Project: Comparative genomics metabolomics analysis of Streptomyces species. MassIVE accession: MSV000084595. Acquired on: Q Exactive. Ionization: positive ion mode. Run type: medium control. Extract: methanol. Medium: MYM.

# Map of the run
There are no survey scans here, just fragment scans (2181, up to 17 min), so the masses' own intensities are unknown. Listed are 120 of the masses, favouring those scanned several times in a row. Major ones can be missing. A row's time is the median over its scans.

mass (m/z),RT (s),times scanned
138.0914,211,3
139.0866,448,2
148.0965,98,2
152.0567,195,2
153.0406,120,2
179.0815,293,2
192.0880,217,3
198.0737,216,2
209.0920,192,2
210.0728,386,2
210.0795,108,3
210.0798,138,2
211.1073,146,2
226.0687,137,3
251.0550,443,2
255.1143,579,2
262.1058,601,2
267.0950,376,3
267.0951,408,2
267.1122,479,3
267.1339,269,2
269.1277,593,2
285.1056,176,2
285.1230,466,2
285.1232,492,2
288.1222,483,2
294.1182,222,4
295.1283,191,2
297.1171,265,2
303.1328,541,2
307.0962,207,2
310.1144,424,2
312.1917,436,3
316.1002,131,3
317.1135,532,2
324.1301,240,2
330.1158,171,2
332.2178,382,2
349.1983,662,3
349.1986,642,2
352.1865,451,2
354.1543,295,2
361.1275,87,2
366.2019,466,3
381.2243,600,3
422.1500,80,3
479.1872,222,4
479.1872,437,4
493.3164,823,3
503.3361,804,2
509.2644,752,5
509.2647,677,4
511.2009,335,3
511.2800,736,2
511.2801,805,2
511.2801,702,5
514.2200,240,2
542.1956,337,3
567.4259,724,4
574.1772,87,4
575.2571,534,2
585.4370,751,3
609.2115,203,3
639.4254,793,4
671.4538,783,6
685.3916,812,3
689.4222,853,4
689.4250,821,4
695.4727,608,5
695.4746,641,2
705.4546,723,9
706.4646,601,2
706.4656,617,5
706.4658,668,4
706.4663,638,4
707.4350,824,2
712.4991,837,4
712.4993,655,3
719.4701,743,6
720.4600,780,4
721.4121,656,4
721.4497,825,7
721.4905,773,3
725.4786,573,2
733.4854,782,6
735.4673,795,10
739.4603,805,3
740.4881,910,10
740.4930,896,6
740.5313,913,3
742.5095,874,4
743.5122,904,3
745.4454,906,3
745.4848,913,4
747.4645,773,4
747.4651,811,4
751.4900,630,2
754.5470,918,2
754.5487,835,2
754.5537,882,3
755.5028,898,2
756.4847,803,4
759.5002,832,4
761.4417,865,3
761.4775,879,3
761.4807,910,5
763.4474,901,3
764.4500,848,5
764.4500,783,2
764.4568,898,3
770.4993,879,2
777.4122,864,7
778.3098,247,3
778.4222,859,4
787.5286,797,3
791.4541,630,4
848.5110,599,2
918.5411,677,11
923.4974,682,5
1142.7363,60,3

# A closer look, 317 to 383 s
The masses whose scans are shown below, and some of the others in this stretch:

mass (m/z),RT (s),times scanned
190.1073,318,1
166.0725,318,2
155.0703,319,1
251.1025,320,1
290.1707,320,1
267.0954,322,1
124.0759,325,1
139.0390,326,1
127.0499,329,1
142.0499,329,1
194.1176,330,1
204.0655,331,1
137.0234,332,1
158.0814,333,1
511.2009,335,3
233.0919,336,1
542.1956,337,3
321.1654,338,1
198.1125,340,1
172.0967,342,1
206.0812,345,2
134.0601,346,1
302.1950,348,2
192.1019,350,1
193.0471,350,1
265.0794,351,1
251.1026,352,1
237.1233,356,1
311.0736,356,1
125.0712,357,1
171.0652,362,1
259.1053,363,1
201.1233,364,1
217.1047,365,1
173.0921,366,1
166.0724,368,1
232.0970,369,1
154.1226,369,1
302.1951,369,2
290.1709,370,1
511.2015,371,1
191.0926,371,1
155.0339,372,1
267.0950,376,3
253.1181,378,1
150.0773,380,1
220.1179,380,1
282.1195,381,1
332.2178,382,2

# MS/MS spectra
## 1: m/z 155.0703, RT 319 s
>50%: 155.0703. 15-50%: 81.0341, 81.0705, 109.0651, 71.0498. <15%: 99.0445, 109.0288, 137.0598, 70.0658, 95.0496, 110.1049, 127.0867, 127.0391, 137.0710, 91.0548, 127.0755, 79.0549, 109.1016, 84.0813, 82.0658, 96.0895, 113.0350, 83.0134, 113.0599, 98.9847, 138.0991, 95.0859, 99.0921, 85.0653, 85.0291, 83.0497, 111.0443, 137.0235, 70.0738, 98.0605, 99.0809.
Best formula C8H10O3 as [M+H]+; not identified further.
Assigned peaks:
- 155.0703 C8H11O3+ precursor
- 137.0598 C8H9O2+ (loss of H2O)
- 127.0755 C7H11O2+ (loss of CO)
- 127.0391 C6H7O3+ (loss of C2H4)
- 113.0599 C6H9O2+ (loss of C2H2O)
- 111.0443 C6H7O2+ (loss of C2H4O)
- 109.0651 C7H9O+ (loss of CH2O2)
- 109.0288 C6H5O2+ (loss of C2H6O)
- 99.0809 C6H11O+ (loss of C2O2)
- 99.0445 C5H7O2+ (loss of C3H4O)
- 95.0496 C6H7O+ (loss of C2H4O2)
- 91.0548 C7H7+ (loss of CH2O2 + H2O)
- 85.0653 C5H9O+ (loss of C3H2O2)
- 85.0291 C4H5O2+ (loss of C4H6O)
- 83.0497 C5H7O+ (loss of C3H4O2)
- 83.0134 C4H3O2+ (loss of C4H8O)
- 81.0705 C6H9+ (loss of C2H2O3)
- 81.0341 C5H5O+ (loss of C3H6O2)
- 79.0549 C6H7+ (loss of C2H4O3)
- 71.0498 C4H7O+ (loss of C4H4O2)

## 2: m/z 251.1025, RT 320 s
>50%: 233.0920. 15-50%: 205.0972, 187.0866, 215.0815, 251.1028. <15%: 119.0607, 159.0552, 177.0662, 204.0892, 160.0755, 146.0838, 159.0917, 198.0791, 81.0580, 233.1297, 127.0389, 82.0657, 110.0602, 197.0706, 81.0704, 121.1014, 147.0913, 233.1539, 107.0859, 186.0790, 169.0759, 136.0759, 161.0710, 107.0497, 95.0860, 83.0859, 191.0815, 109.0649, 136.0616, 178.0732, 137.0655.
Composition C12H15N2O4+; not identified further.
Assigned peaks:
- 251.1028 C12H15N2O4+ precursor
- 233.0920 C12H13N2O3+ (loss of H2O)
- 215.0815 C12H11N2O2+ (loss of 2 H2O)
- 205.0972 C11H13N2O2+ (loss of CH2O2)
- 187.0866 C11H11N2O+ (loss of CH2O2 + H2O)
- 177.0662 C9H9N2O2+ (loss of C3H6O2)
- 160.0755 C10H10NO+ (loss of C2H5NO3)
- 159.0552 C9H7N2O+ (loss of C3H8O3)
- 119.0607 C7H7N2+ (loss of C5H8O4)

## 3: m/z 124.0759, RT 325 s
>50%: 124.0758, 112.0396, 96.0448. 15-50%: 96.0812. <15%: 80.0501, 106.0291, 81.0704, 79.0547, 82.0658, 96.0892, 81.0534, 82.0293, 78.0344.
Composition C7H10NO+; not identified further.

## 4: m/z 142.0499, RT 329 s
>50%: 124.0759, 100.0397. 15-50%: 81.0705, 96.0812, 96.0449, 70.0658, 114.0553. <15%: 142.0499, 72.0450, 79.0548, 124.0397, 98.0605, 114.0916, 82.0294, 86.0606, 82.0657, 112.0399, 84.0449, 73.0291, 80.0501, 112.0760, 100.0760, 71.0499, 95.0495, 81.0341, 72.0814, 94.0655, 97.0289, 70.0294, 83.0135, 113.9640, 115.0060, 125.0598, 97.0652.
Composition C6H8NO3+; not identified further.

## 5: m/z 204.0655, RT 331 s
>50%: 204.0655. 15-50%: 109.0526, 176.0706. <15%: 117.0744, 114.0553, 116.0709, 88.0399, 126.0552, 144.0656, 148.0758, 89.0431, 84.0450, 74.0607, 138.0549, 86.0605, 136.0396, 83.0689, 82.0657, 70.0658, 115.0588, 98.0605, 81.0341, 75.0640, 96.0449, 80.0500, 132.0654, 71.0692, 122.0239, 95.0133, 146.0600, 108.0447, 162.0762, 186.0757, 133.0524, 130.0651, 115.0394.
Likely formula C11H9NO3 ([M+H]+, ion C11H10NO3+).
Assigned peaks:
- 204.0655 C11H10NO3+ precursor
- 176.0706 C10H10NO2+ (loss of CO)
- 148.0758 C9H10NO+ (loss of C2O2)
- 138.0549 C7H8NO2+ (loss of C4H2O)
- 136.0396 C7H6NO2+ (loss of C4H4O)
- 109.0526 C6H7NO+•
- 96.0449 C5H6NO+ (loss of C6H4O2)
- 88.0399 C3H6NO2+ (loss of C8H4O)
- 84.0450 C4H6NO+ (loss of C7H4O2)
- 81.0341 C5H5O+ (loss of C6H5NO2)
- 80.0500 C5H6N+ (loss of C6H4O3)

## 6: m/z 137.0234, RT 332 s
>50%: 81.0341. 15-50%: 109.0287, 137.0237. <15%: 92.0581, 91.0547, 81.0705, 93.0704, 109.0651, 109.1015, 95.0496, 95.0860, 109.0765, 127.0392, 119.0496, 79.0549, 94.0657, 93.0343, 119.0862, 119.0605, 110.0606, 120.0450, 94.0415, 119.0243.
Composition C7H5O3+; not identified further.
Assigned peaks:
- 137.0237 C7H5O3+ precursor
- 109.0287 C6H5O2+ (loss of CO)
- 81.0341 C5H5O+ (loss of C2O2)

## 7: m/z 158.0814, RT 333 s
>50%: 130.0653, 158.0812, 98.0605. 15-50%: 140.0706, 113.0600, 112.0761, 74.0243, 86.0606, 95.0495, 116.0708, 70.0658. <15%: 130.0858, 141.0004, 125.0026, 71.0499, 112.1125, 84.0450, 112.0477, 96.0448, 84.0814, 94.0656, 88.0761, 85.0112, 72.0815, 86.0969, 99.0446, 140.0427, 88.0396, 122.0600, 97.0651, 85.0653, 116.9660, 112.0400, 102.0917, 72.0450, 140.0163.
Composition C7H12NO3+; not identified further. May be an in-source fragment.
Assigned peaks:
- 158.0812 C7H12NO3+ precursor
- 140.0706 C7H10NO2+ (loss of H2O)
- 130.0858 C6H12NO2+ (loss of CO)
- 116.0708 C5H10NO2+ (loss of C2H2O)
- 113.0600 C6H9O2+ (loss of CH3NO)
- 112.0761 C6H10NO+ (loss of CH2O2)
- 98.0605 C5H8NO+ (loss of C2H4O2)
- 96.0448 C5H6NO+ (loss of C2H6O2)
- 95.0495 C6H7O+ (loss of CH5NO2)
- 94.0656 C6H8N+ (loss of CH2O2 + H2O)
- 88.0761 C4H10NO+ (loss of C3H2O2)
- 86.0969 C5H12N+ (loss of C2O3)
- 86.0606 C4H8NO+ (loss of C3H4O2)
- 84.0814 C5H10N+ (loss of C2H2O3)
- 84.0450 C4H6NO+ (loss of C3H6O2)
- 74.0243 C2H4NO2+ (loss of C5H8O)
- 72.0815 C4H10N+ (loss of C3H2O3)
- 71.0499 C4H7O+ (loss of C3H5NO2)
- 70.0658 C4H8N+ (loss of C3H4O3)

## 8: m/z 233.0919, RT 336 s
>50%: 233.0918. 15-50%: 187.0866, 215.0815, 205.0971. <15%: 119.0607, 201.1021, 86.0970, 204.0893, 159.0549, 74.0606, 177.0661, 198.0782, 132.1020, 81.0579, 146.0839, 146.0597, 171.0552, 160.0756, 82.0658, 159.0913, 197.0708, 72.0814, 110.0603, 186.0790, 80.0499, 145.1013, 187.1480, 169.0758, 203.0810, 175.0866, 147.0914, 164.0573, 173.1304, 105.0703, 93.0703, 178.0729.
Composition C12H13N2O3+; not identified further.
Assigned peaks:
- 233.0918 C12H13N2O3+ precursor
- 215.0815 C12H11N2O2+ (loss of H2O)
- 205.0971 C11H13N2O2+ (loss of CO)
- 204.0893 C11H12N2O2+•
- 203.0810 C11H11N2O2+ (loss of CH2O)
- 198.0782 C12H10N2O+•
- 197.0708 C12H9N2O+ (loss of 2 H2O)
- 187.0866 C11H11N2O+ (loss of CH2O2)
- 177.0661 C9H9N2O2+ (loss of C3H4O)
- 175.0866 C10H11N2O+ (loss of C2H2O2)
- 171.0552 C10H7N2O+ (loss of C2H6O2)
- 169.0758 C11H9N2+ (loss of CH2O2 + H2O)
- 160.0756 C10H10NO+ (loss of C2H3NO2)
- 159.0913 C10H11N2+ (loss of C2H2O3)
- 159.0549 C9H7N2O+ (loss of C3H6O2)
- 146.0597 C9H8NO+ (loss of C3H5NO2)
- 145.1013 C11H13+ (loss of CN2O3)
- 119.0607 C7H7N2+ (loss of C5H6O3)
- 110.0603 C6H8NO+ (loss of C6H5NO2)
- 82.0658 C5H8N+ (loss of C7H5NO3)
- 80.0499 C5H6N+ (loss of C7H7NO3)
- 74.0606 C3H8NO+ (loss of C9H5NO2)

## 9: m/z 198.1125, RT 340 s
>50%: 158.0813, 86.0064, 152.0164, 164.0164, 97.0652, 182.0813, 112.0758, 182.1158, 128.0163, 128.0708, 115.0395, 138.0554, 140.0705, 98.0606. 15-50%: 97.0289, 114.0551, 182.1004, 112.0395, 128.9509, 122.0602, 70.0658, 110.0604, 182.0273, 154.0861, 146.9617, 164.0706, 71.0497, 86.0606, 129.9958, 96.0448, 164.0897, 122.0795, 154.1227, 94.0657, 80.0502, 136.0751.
Ion formula probably C10H16NO3+.
Assigned peaks:
- 182.0813 C9H12NO3+ (loss of CH4)
- 164.0706 C9H10NO2+
- 158.0813 C7H12NO3+ (loss of C3H4)
- 154.1227 C9H16NO+ (loss of CO2)
- 154.0861 C8H12NO2+ (loss of C2H4O)
- 140.0705 C7H10NO2+ (loss of C3H6O)
- 138.0554 C7H8NO2+ (loss of C3H8O)
- 136.0751 C8H10NO+ (loss of C2H6O2)
- 128.0708 C6H10NO2+ (loss of C4H6O)
- 122.0602 C7H8NO+ (loss of C3H8O2)
- 115.0395 C5H7O3+ (loss of C5H9N)
- 114.0551 C5H8NO2+ (loss of C5H8O)
- 112.0758 C6H10NO+ (loss of C4H6O2)
- 112.0395 C5H6NO2+ (loss of C5H10O)
- 110.0604 C6H8NO+ (loss of C4H8O2)
- 98.0606 C5H8NO+ (loss of C5H8O2)
- 97.0652 C6H9O+ (loss of C4H7NO2)
- 97.0289 C5H5O2+ (loss of C5H11NO)
- 96.0448 C5H6NO+ (loss of C5H10O2)
- 94.0657 C6H8N+ (loss of C4H8O3)
- 86.0606 C4H8NO+ (loss of C6H8O2)
- 80.0502 C5H6N+ (loss of C5H10O3)
- 71.0497 C4H7O+ (loss of C6H9NO2)
- 70.0658 C4H8N+ (loss of C6H8O3)

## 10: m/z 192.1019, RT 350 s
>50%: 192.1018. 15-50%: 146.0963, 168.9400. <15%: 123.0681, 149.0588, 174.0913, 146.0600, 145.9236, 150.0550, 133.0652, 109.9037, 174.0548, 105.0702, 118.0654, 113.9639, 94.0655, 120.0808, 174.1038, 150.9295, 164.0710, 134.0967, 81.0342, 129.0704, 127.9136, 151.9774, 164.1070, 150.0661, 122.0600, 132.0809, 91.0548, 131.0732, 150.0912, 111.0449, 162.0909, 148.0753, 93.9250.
Composition C11H14NO2+; not identified further.
Assigned peaks:
- 192.1018 C11H14NO2+ precursor
- 174.0913 C11H12NO+ (loss of H2O)
- 164.1070 C10H14NO+ (loss of CO)
- 164.0710 C9H10NO2+ (loss of C2H4)
- 162.0909 C10H12NO+ (loss of CH2O)
- 150.0912 C9H12NO+ (loss of C2H2O)
- 150.0550 C8H8NO2+ (loss of C3H6)
- 148.0753 C9H10NO+ (loss of C2H4O)
- 146.0963 C10H12N+ (loss of CH2O2)
- 146.0600 C9H8NO+ (loss of C2H6O)
- 134.0967 C9H12N+ (loss of C2H2O2)
- 133.0652 C9H9O+ (loss of C2H5NO)
- 132.0809 C9H10N+ (loss of C2H4O2)
- 131.0732 C9H9N+•
- 129.0704 C10H9+ (loss of CH5NO2)
- 123.0681 C7H9NO+•
- 122.0600 C7H8NO+ (loss of C4H6O)
- 120.0808 C8H10N+ (loss of C3H4O2)
- 118.0654 C8H8N+ (loss of C3H6O2)
- 111.0449 C6H7O2+ (loss of C5H7N)
- 105.0702 C8H9+ (loss of C3H5NO2)
- 94.0655 C6H8N+ (loss of C5H6O2)
- 91.0548 C7H7+ (loss of C4H7NO2)
- 81.0342 C5H5O+ (loss of C6H9NO)

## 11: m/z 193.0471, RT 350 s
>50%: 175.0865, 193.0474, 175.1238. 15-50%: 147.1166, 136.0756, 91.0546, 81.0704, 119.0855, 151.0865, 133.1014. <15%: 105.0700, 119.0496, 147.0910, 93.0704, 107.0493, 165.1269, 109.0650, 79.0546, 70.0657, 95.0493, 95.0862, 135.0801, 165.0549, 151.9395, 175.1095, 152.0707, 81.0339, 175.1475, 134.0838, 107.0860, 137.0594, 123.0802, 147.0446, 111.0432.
Low-mass fragments fit 109.0650 C7H9O+, 107.0493 C7H7O+, 95.0493 C6H7O+, 93.0704 C7H9+, 91.0546 C7H7+, 81.0704 C6H9+, 81.0339 C5H5O+, 79.0546 C6H7+. Often a marker: 91.0546 (benzyl or tropylium); isomers are possible.

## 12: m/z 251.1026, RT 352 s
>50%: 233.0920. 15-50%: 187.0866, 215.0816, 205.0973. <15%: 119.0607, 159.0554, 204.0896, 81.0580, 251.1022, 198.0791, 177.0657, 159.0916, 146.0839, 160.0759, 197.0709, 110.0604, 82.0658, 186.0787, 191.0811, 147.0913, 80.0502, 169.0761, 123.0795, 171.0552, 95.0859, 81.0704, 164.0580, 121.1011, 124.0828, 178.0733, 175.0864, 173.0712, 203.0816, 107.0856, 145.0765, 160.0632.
Composition C12H15N2O4+; not identified further.
Assigned peaks:
- 251.1022 C12H15N2O4+ precursor
- 233.0920 C12H13N2O3+ (loss of H2O)
- 215.0816 C12H11N2O2+ (loss of 2 H2O)
- 205.0973 C11H13N2O2+ (loss of CH2O2)
- 187.0866 C11H11N2O+ (loss of CH2O2 + H2O)
- 159.0554 C9H7N2O+ (loss of C3H8O3)
- 119.0607 C7H7N2+ (loss of C5H8O4)

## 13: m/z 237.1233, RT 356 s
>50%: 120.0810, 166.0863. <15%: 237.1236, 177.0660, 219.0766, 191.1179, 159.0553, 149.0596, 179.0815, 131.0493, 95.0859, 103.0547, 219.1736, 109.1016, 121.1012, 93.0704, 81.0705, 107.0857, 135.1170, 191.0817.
Likely formula C12H16N2O3 ([M+H]+, ion C12H17N2O3+).
Ranked candidates for C12H16N2O3 [M+H]+:
- Ala-phe, CC(N)C(=O)NC(Cc1ccccc1)C(=O)O, p=30%
- something else, p=70%
Assigned peaks:
- 237.1236 C12H17N2O3+ precursor
- 191.1179 C11H15N2O+ (loss of CH2O2)
- 177.0660 C9H9N2O2+ (loss of C3H8O)
- 166.0863 C9H12NO2+ (loss of C3H5NO)
- 120.0810 C8H10N+ (loss of C4H7NO3)

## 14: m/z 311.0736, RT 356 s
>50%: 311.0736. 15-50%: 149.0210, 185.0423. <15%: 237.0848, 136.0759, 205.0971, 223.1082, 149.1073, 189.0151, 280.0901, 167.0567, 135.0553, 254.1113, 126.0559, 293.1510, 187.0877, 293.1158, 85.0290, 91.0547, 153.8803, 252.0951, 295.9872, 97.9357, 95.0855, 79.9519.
Likely formula C12H16O8 ([M+Na]+, ion C12H16NaO8+).
Assigned peaks:
- 311.0736 C12H16NaO8+ precursor
- 185.0423 C6H10NaO5+ (loss of C6H6O3)
- 149.0210 C6H6NaO3+ (loss of C6H10O5)

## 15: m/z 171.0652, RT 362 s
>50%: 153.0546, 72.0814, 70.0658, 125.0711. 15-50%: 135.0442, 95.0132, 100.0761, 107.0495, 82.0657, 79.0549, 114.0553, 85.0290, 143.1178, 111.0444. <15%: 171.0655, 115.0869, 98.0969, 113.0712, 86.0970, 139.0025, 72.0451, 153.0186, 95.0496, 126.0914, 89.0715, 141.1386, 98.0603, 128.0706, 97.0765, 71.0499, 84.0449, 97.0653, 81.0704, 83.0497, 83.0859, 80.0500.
Precursor loses H2O to 153.0546, 2 H2O to 135.0442, C2H4O2 to 111.0444, CH2O2 + H2O to 107.0495. Low-mass fragments fit 153.0546 C8H9O3+, 125.0711 C6H9N2O+, 114.0553 C5H8NO2+, 113.0712 C5H9N2O+, 111.0444 C6H7O2+, 107.0495 C7H7O+, 98.0603 C5H8NO+, 95.0496 C6H7O+, 95.0132 C5H3O2+, 89.0715 C3H9N2O+, 85.0290 C4H5O2+, 79.0549 C6H7+.

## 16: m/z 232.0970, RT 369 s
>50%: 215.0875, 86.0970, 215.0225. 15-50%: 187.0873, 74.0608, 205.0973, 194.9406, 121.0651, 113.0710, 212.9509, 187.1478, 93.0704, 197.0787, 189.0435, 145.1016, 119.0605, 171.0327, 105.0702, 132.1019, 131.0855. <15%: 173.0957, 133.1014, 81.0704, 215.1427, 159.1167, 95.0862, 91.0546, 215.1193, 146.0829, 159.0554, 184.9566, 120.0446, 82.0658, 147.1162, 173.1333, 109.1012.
Low-mass fragments fit 145.1016 C11H13+, 133.1014 C10H13+, 131.0855 C10H11+, 121.0651 C8H9O+, 113.0710 C5H9N2O+, 105.0702 C8H9+, 95.0862 C7H11+, 93.0704 C7H9+, 91.0546 C7H7+, 86.0970 C5H12N+, 81.0704 C6H9+. Often a marker: 86.0970 (leucine or isoleucine immonium); isomers are possible.

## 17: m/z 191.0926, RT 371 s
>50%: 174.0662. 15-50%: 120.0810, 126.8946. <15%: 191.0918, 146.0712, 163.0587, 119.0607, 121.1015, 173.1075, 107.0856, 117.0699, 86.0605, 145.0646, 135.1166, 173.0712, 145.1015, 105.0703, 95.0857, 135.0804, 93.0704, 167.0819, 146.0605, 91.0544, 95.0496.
Likely formula C9H10N4O ([M+H]+, ion C9H11N4O+).
Assigned peaks:
- 191.0918 C9H11N4O+ precursor
- 174.0662 C9H8N3O+ (loss of NH3)
- 146.0712 C8H8N3+ (loss of CH3NO)
- 120.0810 C8H10N+ (loss of CHN3O)
- 119.0607 C7H7N2+ (loss of C2H4N2O)

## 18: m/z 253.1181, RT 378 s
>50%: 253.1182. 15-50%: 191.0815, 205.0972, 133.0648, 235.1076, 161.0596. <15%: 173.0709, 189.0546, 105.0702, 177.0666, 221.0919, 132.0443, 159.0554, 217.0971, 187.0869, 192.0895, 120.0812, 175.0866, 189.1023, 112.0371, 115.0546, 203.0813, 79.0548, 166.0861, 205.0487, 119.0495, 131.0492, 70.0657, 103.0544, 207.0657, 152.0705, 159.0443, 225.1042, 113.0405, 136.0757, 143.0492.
Likely formula C12H16N2O4 ([M+H]+, ion C12H17N2O4+).
Assigned peaks:
- 253.1182 C12H17N2O4+ precursor
- 235.1076 C12H15N2O3+ (loss of H2O)
- 221.0919 C11H13N2O3+ (loss of CH4O)
- 217.0971 C12H13N2O2+ (loss of 2 H2O)
- 207.0657 C11H11O4+ (loss of CH6N2)
- 205.0972 C11H13N2O2+ (loss of CH4O2)
- 203.0813 C11H11N2O2+
- 191.0815 C10H11N2O2+ (loss of C2H6O2)
- 189.1023 C11H13N2O+ (loss of CH2O2 + H2O)
- 189.0546 C11H9O3+
- 187.0869 C11H11N2O+
- 177.0666 C9H9N2O2+ (loss of C3H8O2)
- 175.0866 C10H11N2O+ (loss of C2H6O3)
- 173.0709 C10H9N2O+
- 166.0861 C9H12NO2+ (loss of C3H5NO2)
- 161.0596 C10H9O2+ (loss of C2H8N2O2)
- 159.0554 C9H7N2O+
- 152.0705 C8H10NO2+ (loss of C4H7NO2)
- 133.0648 C9H9O+ (loss of C3H8N2O3)
- 132.0443 C8H6NO+ (loss of C4H11NO3)
- 131.0492 C9H7O+ (loss of C3H10N2O3)
- 120.0812 C8H10N+ (loss of C4H7NO4)
- 119.0495 C8H7O+ (loss of C4H10N2O3)
- 115.0546 C9H7+ (loss of C3H10N2O4)
- 105.0702 C8H9+ (loss of C4H8N2O4)
- 103.0544 C8H7+ (loss of C4H10N2O4)
- 79.0548 C6H7+ (loss of C6H10N2O4)
- 70.0657 C4H8N+ (loss of C8H9NO4)

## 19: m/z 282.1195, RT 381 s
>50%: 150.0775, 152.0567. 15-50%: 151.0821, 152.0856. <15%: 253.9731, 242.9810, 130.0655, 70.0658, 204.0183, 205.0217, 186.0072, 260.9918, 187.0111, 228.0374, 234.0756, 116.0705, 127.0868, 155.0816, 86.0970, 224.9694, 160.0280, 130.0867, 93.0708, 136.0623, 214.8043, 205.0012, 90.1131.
Composition C11H16N5O4+; not identified further. Likely class: Purine nucleosides.
Assigned peaks:
- 152.0567 C5H6N5O+ (loss of C6H10O3)
- 150.0775 C6H8N5+ (loss of C5H8O4)
- 130.0655 C9H8N+ (loss of C2H8N4O4)
- 70.0658 C4H8N+

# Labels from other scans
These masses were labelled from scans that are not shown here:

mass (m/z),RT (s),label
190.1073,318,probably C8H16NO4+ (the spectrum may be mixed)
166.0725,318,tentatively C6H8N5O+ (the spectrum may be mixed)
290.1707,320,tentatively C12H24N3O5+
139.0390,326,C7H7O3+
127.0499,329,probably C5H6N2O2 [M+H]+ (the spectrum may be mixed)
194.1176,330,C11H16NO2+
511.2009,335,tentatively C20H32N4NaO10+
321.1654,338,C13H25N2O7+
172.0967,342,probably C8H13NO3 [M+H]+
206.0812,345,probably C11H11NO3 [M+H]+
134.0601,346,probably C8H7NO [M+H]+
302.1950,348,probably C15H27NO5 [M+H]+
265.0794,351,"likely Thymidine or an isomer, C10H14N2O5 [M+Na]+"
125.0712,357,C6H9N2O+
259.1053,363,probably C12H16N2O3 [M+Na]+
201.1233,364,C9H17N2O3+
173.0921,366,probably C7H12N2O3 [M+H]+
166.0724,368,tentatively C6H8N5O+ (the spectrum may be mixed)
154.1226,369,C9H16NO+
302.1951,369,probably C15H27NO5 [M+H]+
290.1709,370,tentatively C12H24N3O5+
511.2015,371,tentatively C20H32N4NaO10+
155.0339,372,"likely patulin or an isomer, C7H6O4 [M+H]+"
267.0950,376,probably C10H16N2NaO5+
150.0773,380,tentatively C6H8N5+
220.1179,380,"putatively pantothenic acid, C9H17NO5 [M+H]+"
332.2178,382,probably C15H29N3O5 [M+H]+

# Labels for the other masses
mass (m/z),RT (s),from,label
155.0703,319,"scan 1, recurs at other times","probably C8H10O3 [M+H]+ (perhaps background, or a peak's tail)"
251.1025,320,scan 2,C12H15N2O4+
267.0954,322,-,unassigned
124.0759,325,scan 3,probably C7H10NO+
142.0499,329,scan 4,probably C6H8NO3+
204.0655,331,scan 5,probably C11H9NO3 [M+H]+
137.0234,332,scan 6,C7H5O3+
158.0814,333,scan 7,C7H12NO3+
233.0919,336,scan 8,C12H13N2O3+
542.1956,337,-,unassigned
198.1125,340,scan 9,tentatively C10H16NO3+
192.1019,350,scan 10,C11H14NO2+
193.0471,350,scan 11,unassigned
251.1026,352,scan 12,C12H15N2O4+
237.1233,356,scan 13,probably C12H16N2O3 [M+H]+
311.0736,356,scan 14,probably C12H16O8 [M+Na]+
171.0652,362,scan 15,unassigned
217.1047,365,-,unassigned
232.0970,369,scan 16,unassigned
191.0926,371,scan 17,probably C9H10N4O [M+H]+
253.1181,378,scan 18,probably C12H16N2O4 [M+H]+
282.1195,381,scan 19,C11H16N5O4+